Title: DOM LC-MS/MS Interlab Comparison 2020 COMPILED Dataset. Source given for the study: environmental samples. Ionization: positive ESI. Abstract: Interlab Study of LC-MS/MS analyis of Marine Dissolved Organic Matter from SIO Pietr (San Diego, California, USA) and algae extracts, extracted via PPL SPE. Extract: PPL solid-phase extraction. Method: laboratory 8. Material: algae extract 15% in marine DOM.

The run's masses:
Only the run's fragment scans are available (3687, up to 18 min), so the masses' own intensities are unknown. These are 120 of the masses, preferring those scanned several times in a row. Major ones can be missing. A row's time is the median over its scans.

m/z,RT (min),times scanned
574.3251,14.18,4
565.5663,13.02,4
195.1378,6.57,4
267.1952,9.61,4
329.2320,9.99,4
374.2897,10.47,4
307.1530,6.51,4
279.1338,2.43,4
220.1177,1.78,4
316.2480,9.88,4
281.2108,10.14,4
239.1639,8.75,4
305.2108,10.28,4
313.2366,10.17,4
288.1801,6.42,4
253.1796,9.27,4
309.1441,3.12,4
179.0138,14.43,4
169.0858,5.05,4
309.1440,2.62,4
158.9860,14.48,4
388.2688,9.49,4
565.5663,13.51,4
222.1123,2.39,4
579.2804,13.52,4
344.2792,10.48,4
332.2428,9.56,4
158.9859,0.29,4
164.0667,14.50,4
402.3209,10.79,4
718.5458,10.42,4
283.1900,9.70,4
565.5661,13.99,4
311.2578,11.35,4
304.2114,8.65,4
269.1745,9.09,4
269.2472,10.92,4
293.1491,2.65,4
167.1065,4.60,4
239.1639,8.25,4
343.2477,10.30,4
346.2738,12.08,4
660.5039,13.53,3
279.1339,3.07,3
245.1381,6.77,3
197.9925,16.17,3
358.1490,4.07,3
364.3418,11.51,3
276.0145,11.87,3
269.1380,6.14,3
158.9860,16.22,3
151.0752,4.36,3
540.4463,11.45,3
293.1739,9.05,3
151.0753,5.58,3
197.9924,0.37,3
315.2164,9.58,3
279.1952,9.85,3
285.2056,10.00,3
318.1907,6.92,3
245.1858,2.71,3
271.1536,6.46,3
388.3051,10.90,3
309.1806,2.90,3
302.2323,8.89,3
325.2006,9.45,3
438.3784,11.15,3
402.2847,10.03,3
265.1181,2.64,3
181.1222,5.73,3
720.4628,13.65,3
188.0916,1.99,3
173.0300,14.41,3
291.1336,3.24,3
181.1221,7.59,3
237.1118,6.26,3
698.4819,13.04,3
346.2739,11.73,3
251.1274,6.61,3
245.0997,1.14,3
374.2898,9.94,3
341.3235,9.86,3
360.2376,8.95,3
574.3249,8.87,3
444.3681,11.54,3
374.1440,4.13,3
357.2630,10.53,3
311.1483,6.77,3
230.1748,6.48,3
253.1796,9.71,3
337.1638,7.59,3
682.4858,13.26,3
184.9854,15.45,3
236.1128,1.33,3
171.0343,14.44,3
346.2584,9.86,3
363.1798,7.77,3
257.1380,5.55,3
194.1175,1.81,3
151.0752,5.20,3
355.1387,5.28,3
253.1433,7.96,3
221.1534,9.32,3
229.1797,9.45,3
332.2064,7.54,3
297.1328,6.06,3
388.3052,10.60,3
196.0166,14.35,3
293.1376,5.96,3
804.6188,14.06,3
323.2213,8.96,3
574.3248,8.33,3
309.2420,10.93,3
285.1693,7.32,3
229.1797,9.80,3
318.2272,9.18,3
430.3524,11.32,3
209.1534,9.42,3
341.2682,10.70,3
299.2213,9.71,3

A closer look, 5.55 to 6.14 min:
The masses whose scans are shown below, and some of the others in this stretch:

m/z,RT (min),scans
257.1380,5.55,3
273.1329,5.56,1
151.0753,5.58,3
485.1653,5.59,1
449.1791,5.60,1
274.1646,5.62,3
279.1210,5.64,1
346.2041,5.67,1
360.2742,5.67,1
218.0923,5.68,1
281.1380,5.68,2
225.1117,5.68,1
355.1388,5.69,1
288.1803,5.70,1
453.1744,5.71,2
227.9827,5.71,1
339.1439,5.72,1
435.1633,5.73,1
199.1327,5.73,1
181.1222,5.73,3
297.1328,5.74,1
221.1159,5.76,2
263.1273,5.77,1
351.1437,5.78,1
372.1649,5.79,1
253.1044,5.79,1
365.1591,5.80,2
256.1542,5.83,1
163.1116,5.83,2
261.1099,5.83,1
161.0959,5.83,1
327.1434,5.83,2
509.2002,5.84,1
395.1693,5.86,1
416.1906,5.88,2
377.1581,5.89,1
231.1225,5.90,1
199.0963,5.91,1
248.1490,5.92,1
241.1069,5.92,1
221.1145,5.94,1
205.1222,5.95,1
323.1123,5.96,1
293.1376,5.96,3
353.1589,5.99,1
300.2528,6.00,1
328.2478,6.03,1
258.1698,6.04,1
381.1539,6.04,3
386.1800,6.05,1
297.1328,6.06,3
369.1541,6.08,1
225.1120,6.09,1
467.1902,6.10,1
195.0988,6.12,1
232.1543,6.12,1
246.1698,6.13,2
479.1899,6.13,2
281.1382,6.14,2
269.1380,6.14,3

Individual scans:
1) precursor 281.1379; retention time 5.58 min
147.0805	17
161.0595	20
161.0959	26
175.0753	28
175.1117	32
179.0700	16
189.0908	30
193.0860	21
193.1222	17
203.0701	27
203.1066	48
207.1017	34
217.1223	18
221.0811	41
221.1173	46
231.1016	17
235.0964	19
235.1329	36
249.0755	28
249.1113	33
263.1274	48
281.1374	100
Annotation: Ion formula C15H21O5+; adduct and structure open.
Peaks: m/z 147.0805 C10H11O+ | m/z 161.0595 C10H9O2+ | m/z 161.0959 C11H13O+ | m/z 175.0753 C11H11O2+ | m/z 175.1117 C12H15O+ | m/z 179.0700 C10H11O3+ | m/z 189.0908 C12H13O2+ (loss of C3H8O3) | m/z 193.0860 C11H13O3+ (loss of C4H8O2) | m/z 193.1222 C12H17O2+ (loss of C3H4O3) | m/z 203.0701 C12H11O3+ | m/z 203.1066 C13H15O2+ (loss of C2H6O3) | m/z 207.1017 C12H15O3+ (loss of C3H6O2) | m/z 217.1223 C14H17O2+ (loss of CH2O2 + H2O) | m/z 221.0811 C12H13O4+ (loss of C3H8O) | m/z 221.1173 C13H17O3+ (loss of C2H4O2) | m/z 231.1016 C14H15O3+ | m/z 235.0964 C13H15O4+ (loss of C2H6O) | m/z 235.1329 C14H19O3+ (loss of CH2O2) | m/z 263.1274 C15H19O4+ (loss of H2O) | m/z 281.1374 precursor

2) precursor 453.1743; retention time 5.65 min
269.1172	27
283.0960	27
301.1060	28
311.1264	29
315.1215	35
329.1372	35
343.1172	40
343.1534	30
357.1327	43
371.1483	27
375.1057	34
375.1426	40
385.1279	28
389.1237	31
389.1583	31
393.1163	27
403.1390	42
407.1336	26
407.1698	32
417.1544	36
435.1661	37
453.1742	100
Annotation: Likely formula C22H28O10 ([M+H]+, ion C22H29O10+).
Peaks: m/z 269.1172 C17H17O3+ | m/z 385.1279 C21H21O7+ | m/z 389.1237 C20H21O8+ | m/z 403.1390 C21H23O8+ | m/z 407.1336 C20H23O9+ (loss of C2H6O) | m/z 407.1698 C21H27O8+ (loss of CH2O2) | m/z 417.1544 C22H25O8+ (loss of 2 H2O) | m/z 435.1661 C22H27O9+ (loss of H2O) | m/z 453.1742 precursor

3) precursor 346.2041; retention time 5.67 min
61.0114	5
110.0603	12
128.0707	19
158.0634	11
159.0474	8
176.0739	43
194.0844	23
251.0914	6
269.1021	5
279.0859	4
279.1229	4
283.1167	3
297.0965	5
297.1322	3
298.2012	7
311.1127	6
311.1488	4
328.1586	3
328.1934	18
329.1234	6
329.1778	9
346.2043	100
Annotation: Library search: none. Tentative formulas, best first: C17H32NO4S+ 0.85. The first would be C17H31NO4S as [M+H]+. Under C17H32NO4S+: assigned ions: 329.1778 C17H29O4S+, 298.2012 C16H28NO4+, 194.0844 C7H16NO3S+, 176.0739 C7H14NO2S+, 159.0474 C7H11O2S+, 158.0634 C7H12NOS+, 128.0707 C6H10NO2+, 110.0603 C6H8NO+, 61.0114 C2H5S+. Mass differences fit NH3 to 329.1778, H2O to 328.1934, CH4S to 298.2012.

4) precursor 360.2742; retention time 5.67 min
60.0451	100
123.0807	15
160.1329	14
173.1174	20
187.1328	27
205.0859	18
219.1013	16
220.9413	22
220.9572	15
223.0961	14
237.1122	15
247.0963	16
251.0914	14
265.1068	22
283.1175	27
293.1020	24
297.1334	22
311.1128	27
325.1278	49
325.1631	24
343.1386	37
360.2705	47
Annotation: Ion formula C19H38NO5+; adduct and structure open. This scan alone may not settle the call.

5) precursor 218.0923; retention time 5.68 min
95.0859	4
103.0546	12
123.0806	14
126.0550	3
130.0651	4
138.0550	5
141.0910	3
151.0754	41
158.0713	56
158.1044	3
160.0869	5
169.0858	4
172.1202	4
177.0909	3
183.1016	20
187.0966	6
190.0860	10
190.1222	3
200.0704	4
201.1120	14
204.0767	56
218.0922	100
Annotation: Likely formula C11H11N3O2 ([M+H]+, ion C11H12N3O2+).
Peaks: m/z 103.0546 C8H7+ | m/z 123.0806 C8H11O+ (loss of C3HN3O) | m/z 126.0550 C6H8NO2+ (loss of C5H4N2) | m/z 130.0651 C9H8N+ (loss of C2H4N2O2) | m/z 138.0550 C7H8NO2+ (loss of C4H4N2) | m/z 151.0754 C9H11O2+ (loss of C2HN3) | m/z 158.0713 C9H8N3+ (loss of C2H4O2) | m/z 160.0869 C9H10N3+ (loss of C2H2O2) | m/z 204.0767 C10H10N3O2+ (loss of CH2) | m/z 218.0922 precursor

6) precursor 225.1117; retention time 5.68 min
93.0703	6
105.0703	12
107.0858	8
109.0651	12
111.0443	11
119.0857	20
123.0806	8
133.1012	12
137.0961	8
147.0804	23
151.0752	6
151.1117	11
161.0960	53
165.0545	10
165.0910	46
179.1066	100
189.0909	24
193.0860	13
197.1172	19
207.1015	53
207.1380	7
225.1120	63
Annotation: Ion formula C12H17O4+; adduct and structure open.
Peaks: m/z 93.0703 C7H9+ | m/z 105.0703 C8H9+ | m/z 107.0858 C8H11+ | m/z 109.0651 C7H9O+ | m/z 111.0443 C6H7O2+ | m/z 119.0857 C9H11+ | m/z 123.0806 C8H11O+ | m/z 133.1012 C10H13+ (loss of C2H4O4) | m/z 137.0961 C9H13O+ (loss of C3H4O3) | m/z 147.0804 C10H11O+ (loss of C2H6O3) | m/z 151.0752 C9H11O2+ (loss of C3H6O2) | m/z 151.1117 C10H15O+ (loss of C2H2O3) | m/z 161.0960 C11H13O+ (loss of CH2O2 + H2O) | m/z 165.0545 C9H9O3+ (loss of C3H8O) | m/z 165.0910 C10H13O2+ (loss of C2H4O2) | m/z 179.1066 C11H15O2+ (loss of CH2O2) | m/z 189.0909 C12H13O2+ (loss of 2 H2O) | m/z 193.0860 C11H13O3+ (loss of CH4O) | m/z 197.1172 C11H17O3+ (loss of CO) | m/z 207.1015 C12H15O3+ (loss of H2O) | m/z 225.1120 precursor

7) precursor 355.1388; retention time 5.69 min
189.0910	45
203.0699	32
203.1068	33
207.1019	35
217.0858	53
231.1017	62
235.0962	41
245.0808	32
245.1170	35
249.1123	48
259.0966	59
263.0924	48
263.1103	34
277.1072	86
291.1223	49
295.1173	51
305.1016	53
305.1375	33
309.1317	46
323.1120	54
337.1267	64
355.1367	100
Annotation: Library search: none. No confident formula. Mass differences fit C2H4O2 to 295.1173, CH2O2 + H2O to 291.1223.

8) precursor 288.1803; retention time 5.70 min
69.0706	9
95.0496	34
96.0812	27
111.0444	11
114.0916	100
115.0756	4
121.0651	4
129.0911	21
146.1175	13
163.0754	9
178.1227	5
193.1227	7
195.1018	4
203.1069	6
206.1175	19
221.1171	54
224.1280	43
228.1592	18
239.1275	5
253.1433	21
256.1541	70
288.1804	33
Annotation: Ion formula C14H26NO5+; adduct and structure open. Likely class: Fatty Acyls.
Peaks: m/z 69.0706 C5H9+ | m/z 95.0496 C6H7O+ | m/z 96.0812 C6H10N+ | m/z 111.0444 C6H7O2+ | m/z 114.0916 C6H12NO+ | m/z 115.0756 C6H11O2+ | m/z 121.0651 C8H9O+ | m/z 129.0911 C7H13O2+ | m/z 146.1175 C7H16NO2+ | m/z 178.1227 C11H16NO+ | m/z 193.1227 C12H17O2+ | m/z 195.1018 C11H15O3+ | m/z 203.1069 C13H15O2+ | m/z 206.1175 C12H16NO2+ | m/z 221.1171 C13H17O3+ | m/z 224.1280 C12H18NO3+ | m/z 228.1592 C12H22NO3+ (loss of C2H4O2) | m/z 239.1275 C13H19O4+ | m/z 253.1433 C14H21O4+ (loss of H2O + NH3) | m/z 256.1541 C13H22NO4+ (loss of CH4O) | m/z 288.1804 precursor

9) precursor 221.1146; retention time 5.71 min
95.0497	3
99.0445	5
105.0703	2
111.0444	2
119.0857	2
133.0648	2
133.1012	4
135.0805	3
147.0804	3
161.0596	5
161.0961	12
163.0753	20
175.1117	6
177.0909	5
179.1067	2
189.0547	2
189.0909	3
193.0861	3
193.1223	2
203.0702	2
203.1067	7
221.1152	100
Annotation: Likely formula C11H18O3 ([M+Na]+, ion C11H18NaO3+).

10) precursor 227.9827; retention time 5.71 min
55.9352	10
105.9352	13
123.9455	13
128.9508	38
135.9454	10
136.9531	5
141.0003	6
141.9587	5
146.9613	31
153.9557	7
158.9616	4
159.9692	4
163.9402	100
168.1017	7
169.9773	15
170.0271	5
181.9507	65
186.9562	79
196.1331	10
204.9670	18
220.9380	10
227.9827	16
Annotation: Reads as inorganic or metal-containing ion.

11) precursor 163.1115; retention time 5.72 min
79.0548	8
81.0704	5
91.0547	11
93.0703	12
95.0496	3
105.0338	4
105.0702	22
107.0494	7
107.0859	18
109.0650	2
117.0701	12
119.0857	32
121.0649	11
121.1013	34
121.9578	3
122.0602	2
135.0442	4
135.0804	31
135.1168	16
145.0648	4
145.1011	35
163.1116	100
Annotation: Ion formula C11H15O+; adduct and structure open.
Peaks: m/z 79.0548 C6H7+ (loss of C5H8O) | m/z 81.0704 C6H9+ (loss of C5H6O) | m/z 91.0547 C7H7+ (loss of C4H8O) | m/z 93.0703 C7H9+ (loss of C4H6O) | m/z 95.0496 C6H7O+ (loss of C5H8) | m/z 105.0338 C7H5O+ (loss of C4H10) | m/z 105.0702 C8H9+ (loss of C3H6O) | m/z 107.0494 C7H7O+ (loss of C4H8) | m/z 107.0859 C8H11+ (loss of C3H4O) | m/z 109.0650 C7H9O+ (loss of C4H6) | m/z 117.0701 C9H9+ (loss of C2H6O) | m/z 119.0857 C9H11+ (loss of C2H4O) | m/z 121.0649 C8H9O+ (loss of C3H6) | m/z 121.1013 C9H13+ (loss of C2H2O) | m/z 135.0804 C9H11O+ (loss of C2H4) | m/z 135.1168 C10H15+ (loss of CO) | m/z 145.1011 C11H13+ (loss of H2O) | m/z 163.1116 precursor

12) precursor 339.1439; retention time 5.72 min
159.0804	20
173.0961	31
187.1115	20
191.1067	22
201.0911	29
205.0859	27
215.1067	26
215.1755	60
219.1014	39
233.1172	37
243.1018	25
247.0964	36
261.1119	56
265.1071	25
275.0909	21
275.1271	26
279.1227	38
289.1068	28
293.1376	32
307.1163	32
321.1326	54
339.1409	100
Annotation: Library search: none. No confident formula. Mass differences fit C2H4O2 to 279.1227, C6H12O6 to 159.0804. Fragments with one fitting formula: 159.0804 C11H11O+.

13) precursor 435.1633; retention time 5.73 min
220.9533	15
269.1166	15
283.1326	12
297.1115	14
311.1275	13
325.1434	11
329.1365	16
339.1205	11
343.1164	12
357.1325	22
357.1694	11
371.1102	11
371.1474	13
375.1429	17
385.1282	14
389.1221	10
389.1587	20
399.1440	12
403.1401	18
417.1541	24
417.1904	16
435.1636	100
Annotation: Elutes with scan 2, and the two masses fit one molecule, C22H28O10, as [M+H]+ there and [M+H-H2O]+ here. The ion is then C22H27O9+.

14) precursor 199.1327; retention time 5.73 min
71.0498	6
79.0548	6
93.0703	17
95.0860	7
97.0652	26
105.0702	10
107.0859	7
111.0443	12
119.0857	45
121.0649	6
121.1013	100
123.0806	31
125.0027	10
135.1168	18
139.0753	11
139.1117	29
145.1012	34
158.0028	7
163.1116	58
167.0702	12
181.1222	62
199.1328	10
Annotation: Likely formula C11H18O3 ([M+H]+, ion C11H19O3+).
Peaks: m/z 71.0498 C4H7O+ | m/z 79.0548 C6H7+ | m/z 93.0703 C7H9+ | m/z 95.0860 C7H11+ | m/z 97.0652 C6H9O+ | m/z 105.0702 C8H9+ | m/z 107.0859 C8H11+ (loss of C3H8O3) | m/z 111.0443 C6H7O2+ (loss of C5H12O) | m/z 119.0857 C9H11+ | m/z 121.0649 C8H9O+ | m/z 121.1013 C9H13+ (loss of C2H6O3) | m/z 123.0806 C8H11O+ (loss of C3H8O2) | m/z 135.1168 C10H15+ (loss of CH2O2 + H2O) | m/z 139.0753 C8H11O2+ (loss of C3H8O) | m/z 139.1117 C9H15O+ (loss of C2H4O2) | m/z 145.1012 C11H13+ (loss of 3 H2O) | m/z 163.1116 C11H15O+ (loss of 2 H2O) | m/z 181.1222 C11H17O2+ (loss of H2O) | m/z 199.1328 precursor

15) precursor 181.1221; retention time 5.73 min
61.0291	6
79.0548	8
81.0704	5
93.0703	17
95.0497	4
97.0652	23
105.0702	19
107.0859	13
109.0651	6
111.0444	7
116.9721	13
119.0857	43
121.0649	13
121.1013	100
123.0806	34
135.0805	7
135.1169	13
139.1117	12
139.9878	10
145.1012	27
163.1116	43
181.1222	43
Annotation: Comes out with scan 14, and the two masses fit one molecule, C11H18O3, as [M+H]+ there and [M+H-H2O]+ here. The ion is then C11H17O2+.
Peaks: m/z 61.0291 C2H5O2+ | m/z 79.0548 C6H7+ | m/z 81.0704 C6H9+ | m/z 93.0703 C7H9+ (loss of C4H8O2) | m/z 95.0497 C6H7O+ (loss of C5H10O) | m/z 97.0652 C6H9O+ (loss of C5H8O) | m/z 105.0702 C8H9+ (loss of C3H8O2) | m/z 107.0859 C8H11+ (loss of C3H6O2) | m/z 109.0651 C7H9O+ (loss of C4H8O) | m/z 111.0444 C6H7O2+ (loss of C5H10) | m/z 119.0857 C9H11+ (loss of C2H6O2) | m/z 121.0649 C8H9O+ (loss of C3H8O) | m/z 121.1013 C9H13+ (loss of C2H4O2) | m/z 123.0806 C8H11O+ (loss of C3H6O) | m/z 135.0805 C9H11O+ (loss of C2H6O) | m/z 135.1169 C10H15+ (loss of CH2O2) | m/z 139.1117 C9H15O+ (loss of C2H2O) | m/z 145.1012 C11H13+ (loss of 2 H2O) | m/z 163.1116 C11H15O+ (loss of H2O) | m/z 181.1222 precursor

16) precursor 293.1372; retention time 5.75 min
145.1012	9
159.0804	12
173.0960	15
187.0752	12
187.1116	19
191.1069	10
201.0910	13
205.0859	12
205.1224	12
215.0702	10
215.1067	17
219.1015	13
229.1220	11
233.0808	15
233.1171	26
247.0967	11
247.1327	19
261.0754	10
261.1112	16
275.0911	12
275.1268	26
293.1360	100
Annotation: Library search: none. No confident formula. Mass differences fit H2O to 275.1268, CH4O to 261.1112, CH2O2 to 247.1327, C2H4O2 to 233.1171. Fragments with one fitting formula: 173.0960 C12H13O+, 159.0804 C11H11O+, 145.1012 C11H13+.

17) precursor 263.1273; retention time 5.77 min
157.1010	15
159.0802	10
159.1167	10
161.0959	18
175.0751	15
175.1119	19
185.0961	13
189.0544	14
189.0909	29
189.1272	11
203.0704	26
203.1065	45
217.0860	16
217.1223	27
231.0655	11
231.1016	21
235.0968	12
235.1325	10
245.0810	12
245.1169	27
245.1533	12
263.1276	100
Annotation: Ion formula C15H19O4+; adduct and structure open.
Peaks: m/z 157.1010 C12H13+ | m/z 159.0802 C11H11O+ | m/z 159.1167 C12H15+ | m/z 161.0959 C11H13O+ | m/z 175.0751 C11H11O2+ (loss of C4H8O2) | m/z 175.1119 C12H15O+ (loss of C3H4O3) | m/z 185.0961 C13H13O+ (loss of C2H6O3) | m/z 189.0544 C11H9O3+ (loss of C4H10O) | m/z 189.0909 C12H13O2+ (loss of C3H6O2) | m/z 189.1272 C13H17O+ (loss of C2H2O3) | m/z 203.0704 C12H11O3+ (loss of C3H8O) | m/z 203.1065 C13H15O2+ (loss of C2H4O2) | m/z 217.0860 C13H13O3+ (loss of C2H6O) | m/z 217.1223 C14H17O2+ (loss of CH2O2) | m/z 231.1016 C14H15O3+ (loss of CH4O) | m/z 235.0968 C13H15O4+ (loss of C2H4) | m/z 235.1325 C14H19O3+ (loss of CO) | m/z 245.1169 C15H17O3+ (loss of H2O) | m/z 263.1276 precursor

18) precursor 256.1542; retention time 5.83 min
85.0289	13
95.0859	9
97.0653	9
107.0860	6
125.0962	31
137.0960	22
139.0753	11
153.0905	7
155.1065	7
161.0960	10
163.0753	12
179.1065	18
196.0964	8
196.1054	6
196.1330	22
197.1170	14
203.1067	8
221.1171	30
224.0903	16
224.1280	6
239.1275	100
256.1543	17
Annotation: Ion formula C13H22NO4+; adduct and structure open.
Peaks: m/z 85.0289 C4H5O2+ | m/z 95.0859 C7H11+ | m/z 97.0653 C6H9O+ | m/z 107.0860 C8H11+ | m/z 125.0962 C8H13O+ | m/z 137.0960 C9H13O+ | m/z 139.0753 C8H11O2+ | m/z 153.0905 C9H13O2+ | m/z 155.1065 C9H15O2+ | m/z 161.0960 C11H13O+ | m/z 163.0753 C10H11O2+ | m/z 179.1065 C11H15O2+ (loss of C2H7NO2) | m/z 196.0964 C10H14NO3+ (loss of C3H8O) | m/z 196.1330 C11H18NO2+ (loss of C2H4O2) | m/z 197.1170 C11H17O3+ (loss of C2H5NO) | m/z 203.1067 C13H15O2+ (loss of 2 H2O + NH3) | m/z 221.1171 C13H17O3+ (loss of H2O + NH3) | m/z 224.1280 C12H18NO3+ (loss of CH4O) | m/z 239.1275 C13H19O4+ (loss of NH3) | m/z 256.1543 precursor

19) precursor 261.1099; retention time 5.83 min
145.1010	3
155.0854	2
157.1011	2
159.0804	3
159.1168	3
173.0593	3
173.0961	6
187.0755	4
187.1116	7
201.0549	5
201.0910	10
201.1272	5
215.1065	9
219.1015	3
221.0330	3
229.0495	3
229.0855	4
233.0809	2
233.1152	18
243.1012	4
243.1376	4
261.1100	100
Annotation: Ion formula C13H18NaO4+; adduct and structure open. Another ion of the same compound would help confirm this.
Peaks: m/z 145.1010 C11H13+ | m/z 155.0854 C12H11+ | m/z 157.1011 C12H13+ | m/z 159.0804 C11H11O+ | m/z 159.1168 C12H15+ | m/z 173.0593 C11H9O2+ | m/z 173.0961 C12H13O+ | m/z 187.0755 C12H11O2+ | m/z 187.1116 C13H15O+ | m/z 201.0910 C13H13O2+ | m/z 219.1015 C13H15O3+ | m/z 233.1152 C12H18NaO3+ (loss of CO) | m/z 261.1100 precursor

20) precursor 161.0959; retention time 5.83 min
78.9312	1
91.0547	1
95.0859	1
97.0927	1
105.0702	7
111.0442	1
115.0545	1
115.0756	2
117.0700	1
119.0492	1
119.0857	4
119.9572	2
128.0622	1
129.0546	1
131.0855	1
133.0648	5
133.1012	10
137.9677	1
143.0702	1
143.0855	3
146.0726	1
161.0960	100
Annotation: Ion formula C11H13O+; adduct and structure open.
Peaks: m/z 91.0547 C7H7+ (loss of C4H6O) | m/z 95.0859 C7H11+ (loss of C4H2O) | m/z 105.0702 C8H9+ (loss of C3H4O) | m/z 115.0545 C9H7+ (loss of C2H6O) | m/z 117.0700 C9H9+ (loss of C2H4O) | m/z 119.0492 C8H7O+ (loss of C3H6) | m/z 119.0857 C9H11+ (loss of C2H2O) | m/z 128.0622 C10H8+• | m/z 131.0855 C10H11+ (loss of CH2O) | m/z 133.0648 C9H9O+ (loss of C2H4) | m/z 133.1012 C10H13+ (loss of CO) | m/z 143.0855 C11H11+ (loss of H2O) | m/z 146.0726 C10H10O+• | m/z 161.0960 precursor

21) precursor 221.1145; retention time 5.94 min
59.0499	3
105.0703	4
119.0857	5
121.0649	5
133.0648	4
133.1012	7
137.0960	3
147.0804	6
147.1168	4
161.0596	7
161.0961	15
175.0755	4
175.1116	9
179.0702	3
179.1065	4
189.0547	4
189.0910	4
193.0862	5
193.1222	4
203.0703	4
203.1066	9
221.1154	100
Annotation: Likely formula C11H18O3 ([M+Na]+, ion C11H18NaO3+). This scan alone may not settle the call.
Peaks: m/z 59.0499 C3H7O+ | m/z 105.0703 C8H9+ | m/z 119.0857 C9H11+ | m/z 121.0649 C8H9O+ | m/z 133.0648 C9H9O+ | m/z 133.1012 C10H13+ | m/z 137.0960 C9H13O+ (loss of C2H5NaO2) | m/z 147.0804 C10H11O+ | m/z 147.1168 C11H15+ | m/z 161.0961 C11H13O+ | m/z 179.1065 C11H15O2+ | m/z 221.1154 precursor

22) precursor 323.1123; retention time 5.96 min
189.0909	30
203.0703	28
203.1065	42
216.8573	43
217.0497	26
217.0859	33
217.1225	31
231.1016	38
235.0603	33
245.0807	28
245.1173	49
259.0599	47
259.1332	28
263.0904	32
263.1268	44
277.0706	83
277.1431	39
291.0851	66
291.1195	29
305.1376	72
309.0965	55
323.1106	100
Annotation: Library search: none. No confident formula. Mass differences fit C2H6O to 277.0706.

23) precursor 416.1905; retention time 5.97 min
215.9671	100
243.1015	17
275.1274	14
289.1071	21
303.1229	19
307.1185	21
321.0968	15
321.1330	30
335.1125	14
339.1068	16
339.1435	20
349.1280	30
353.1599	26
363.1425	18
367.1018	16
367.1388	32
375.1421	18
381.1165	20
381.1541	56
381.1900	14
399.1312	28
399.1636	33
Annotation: Likely formula C19H26O9 ([M+NH4]+, ion C19H30NO9+).
Peaks: m/z 275.1274 C16H19O4+ | m/z 289.1071 C16H17O5+ | m/z 303.1229 C17H19O5+ | m/z 307.1185 C16H19O6+ | m/z 321.0968 C16H17O7+ | m/z 321.1330 C17H21O6+ | m/z 335.1125 C17H19O7+ | m/z 339.1435 C17H23O7+ (loss of C2H7NO2) | m/z 349.1280 C18H21O7+ | m/z 353.1599 C18H25O7+ (loss of CH5NO2) | m/z 367.1388 C18H23O8+ | m/z 381.1541 C19H25O8+ (loss of H2O + NH3)

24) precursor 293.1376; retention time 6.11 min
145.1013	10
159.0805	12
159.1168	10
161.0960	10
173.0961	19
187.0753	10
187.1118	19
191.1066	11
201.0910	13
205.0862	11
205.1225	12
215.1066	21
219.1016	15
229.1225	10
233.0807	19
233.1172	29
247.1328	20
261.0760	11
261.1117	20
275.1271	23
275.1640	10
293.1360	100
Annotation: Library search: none. No confident formula. Mass differences fit H2O to 275.1271, CH4O to 261.1117, CH2O2 to 247.1328, C2H4O2 to 233.1172. Fragments with one fitting formula: 161.0960 C11H13O+, 159.1168 C12H15+, 145.1013 C11H13+.

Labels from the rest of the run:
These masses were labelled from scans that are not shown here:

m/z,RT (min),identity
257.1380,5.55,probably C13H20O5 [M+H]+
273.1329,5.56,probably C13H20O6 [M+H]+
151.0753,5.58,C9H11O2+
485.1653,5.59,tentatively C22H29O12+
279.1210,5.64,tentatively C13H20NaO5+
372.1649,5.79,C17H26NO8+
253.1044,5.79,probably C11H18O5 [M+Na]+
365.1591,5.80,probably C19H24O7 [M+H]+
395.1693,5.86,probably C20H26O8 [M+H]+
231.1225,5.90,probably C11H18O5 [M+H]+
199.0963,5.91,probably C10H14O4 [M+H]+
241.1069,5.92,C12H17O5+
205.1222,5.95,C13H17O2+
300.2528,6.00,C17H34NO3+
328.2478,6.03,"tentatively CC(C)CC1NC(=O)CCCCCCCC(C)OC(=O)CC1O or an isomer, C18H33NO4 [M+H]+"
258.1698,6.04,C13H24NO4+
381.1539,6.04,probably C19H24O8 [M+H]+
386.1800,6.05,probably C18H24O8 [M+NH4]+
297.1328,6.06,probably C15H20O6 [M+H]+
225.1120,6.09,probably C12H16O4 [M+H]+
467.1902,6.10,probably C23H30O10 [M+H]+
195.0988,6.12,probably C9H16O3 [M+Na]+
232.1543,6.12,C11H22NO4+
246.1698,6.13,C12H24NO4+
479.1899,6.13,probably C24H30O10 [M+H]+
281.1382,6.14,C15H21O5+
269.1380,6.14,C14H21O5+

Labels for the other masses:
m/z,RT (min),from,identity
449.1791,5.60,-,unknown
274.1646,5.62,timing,probably [M+NH4]+ of the molecule that gives 257.1380 (C13H20O5)
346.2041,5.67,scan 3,unknown
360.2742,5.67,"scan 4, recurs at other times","probably C19H38NO5+ (perhaps background, or a peak's tail)"
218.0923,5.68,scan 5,probably C11H11N3O2 [M+H]+
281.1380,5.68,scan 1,C15H21O5+
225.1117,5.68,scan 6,C12H17O4+
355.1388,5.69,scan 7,unknown
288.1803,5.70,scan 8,C14H26NO5+
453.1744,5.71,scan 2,probably C22H28O10 [M+H]+
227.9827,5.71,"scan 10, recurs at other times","probably an inorganic or metal-containing ion (perhaps background, or a peak's tail)"
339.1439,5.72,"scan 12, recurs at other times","unknown (perhaps background, or a peak's tail)"
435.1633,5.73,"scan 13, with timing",probably [M+H-H2O]+ of the molecule that gives 453.1744 (C22H28O10)
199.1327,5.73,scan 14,probably C11H18O3 [M+H]+
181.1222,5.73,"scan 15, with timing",probably [M+H-H2O]+ of the molecule that gives 199.1327 (C11H18O3)
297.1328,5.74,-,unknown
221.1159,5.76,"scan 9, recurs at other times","probably C11H18O3 [M+Na]+ (perhaps background, or a peak's tail)"
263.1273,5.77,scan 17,C15H19O4+
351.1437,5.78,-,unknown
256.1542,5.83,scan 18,C13H22NO4+
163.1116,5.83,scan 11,C11H15O+
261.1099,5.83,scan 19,probably C13H18NaO4+
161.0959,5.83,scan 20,C11H13O+
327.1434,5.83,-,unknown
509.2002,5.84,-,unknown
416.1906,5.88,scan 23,probably C19H26O9 [M+NH4]+
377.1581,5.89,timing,probably [M+H-H2O]+ of the molecule that gives 395.1693 (C20H26O8)
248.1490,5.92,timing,probably [M+NH4]+ of the molecule that gives 231.1225 (C11H18O5)
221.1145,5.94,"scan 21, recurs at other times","probably C11H18O3 [M+Na]+ (perhaps background, or a peak's tail)"
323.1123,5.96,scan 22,unknown
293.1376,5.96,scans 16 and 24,unknown
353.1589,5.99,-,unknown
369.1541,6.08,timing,probably [M+H]+ of the molecule that gives 386.1800 (C18H24O8)

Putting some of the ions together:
- At 5.55 min, 2 masses probably come from one molecule, C13H20O5: 257.1380 [M+H]+ and 274.1646 [M+NH4]+.
- At 5.71 min, 2 masses probably come from one molecule, C22H28O10: 453.1744 [M+H]+ and 435.1633 [M+H-H2O]+.
- At 5.73 min, 2 masses probably come from one molecule, C11H18O3: 199.1327 [M+H]+ and 181.1222 [M+H-H2O]+.
- At 5.86 min, 2 masses probably come from one molecule, C20H26O8: 395.1693 [M+H]+ and 377.1581 [M+H-H2O]+.
- At 5.90 min, 2 masses probably come from one molecule, C11H18O5: 231.1225 [M+H]+ and 248.1490 [M+NH4]+.
- At 6.05 min, 2 masses probably come from one molecule, C18H24O8: 386.1800 [M+NH4]+ and 369.1541 [M+H]+.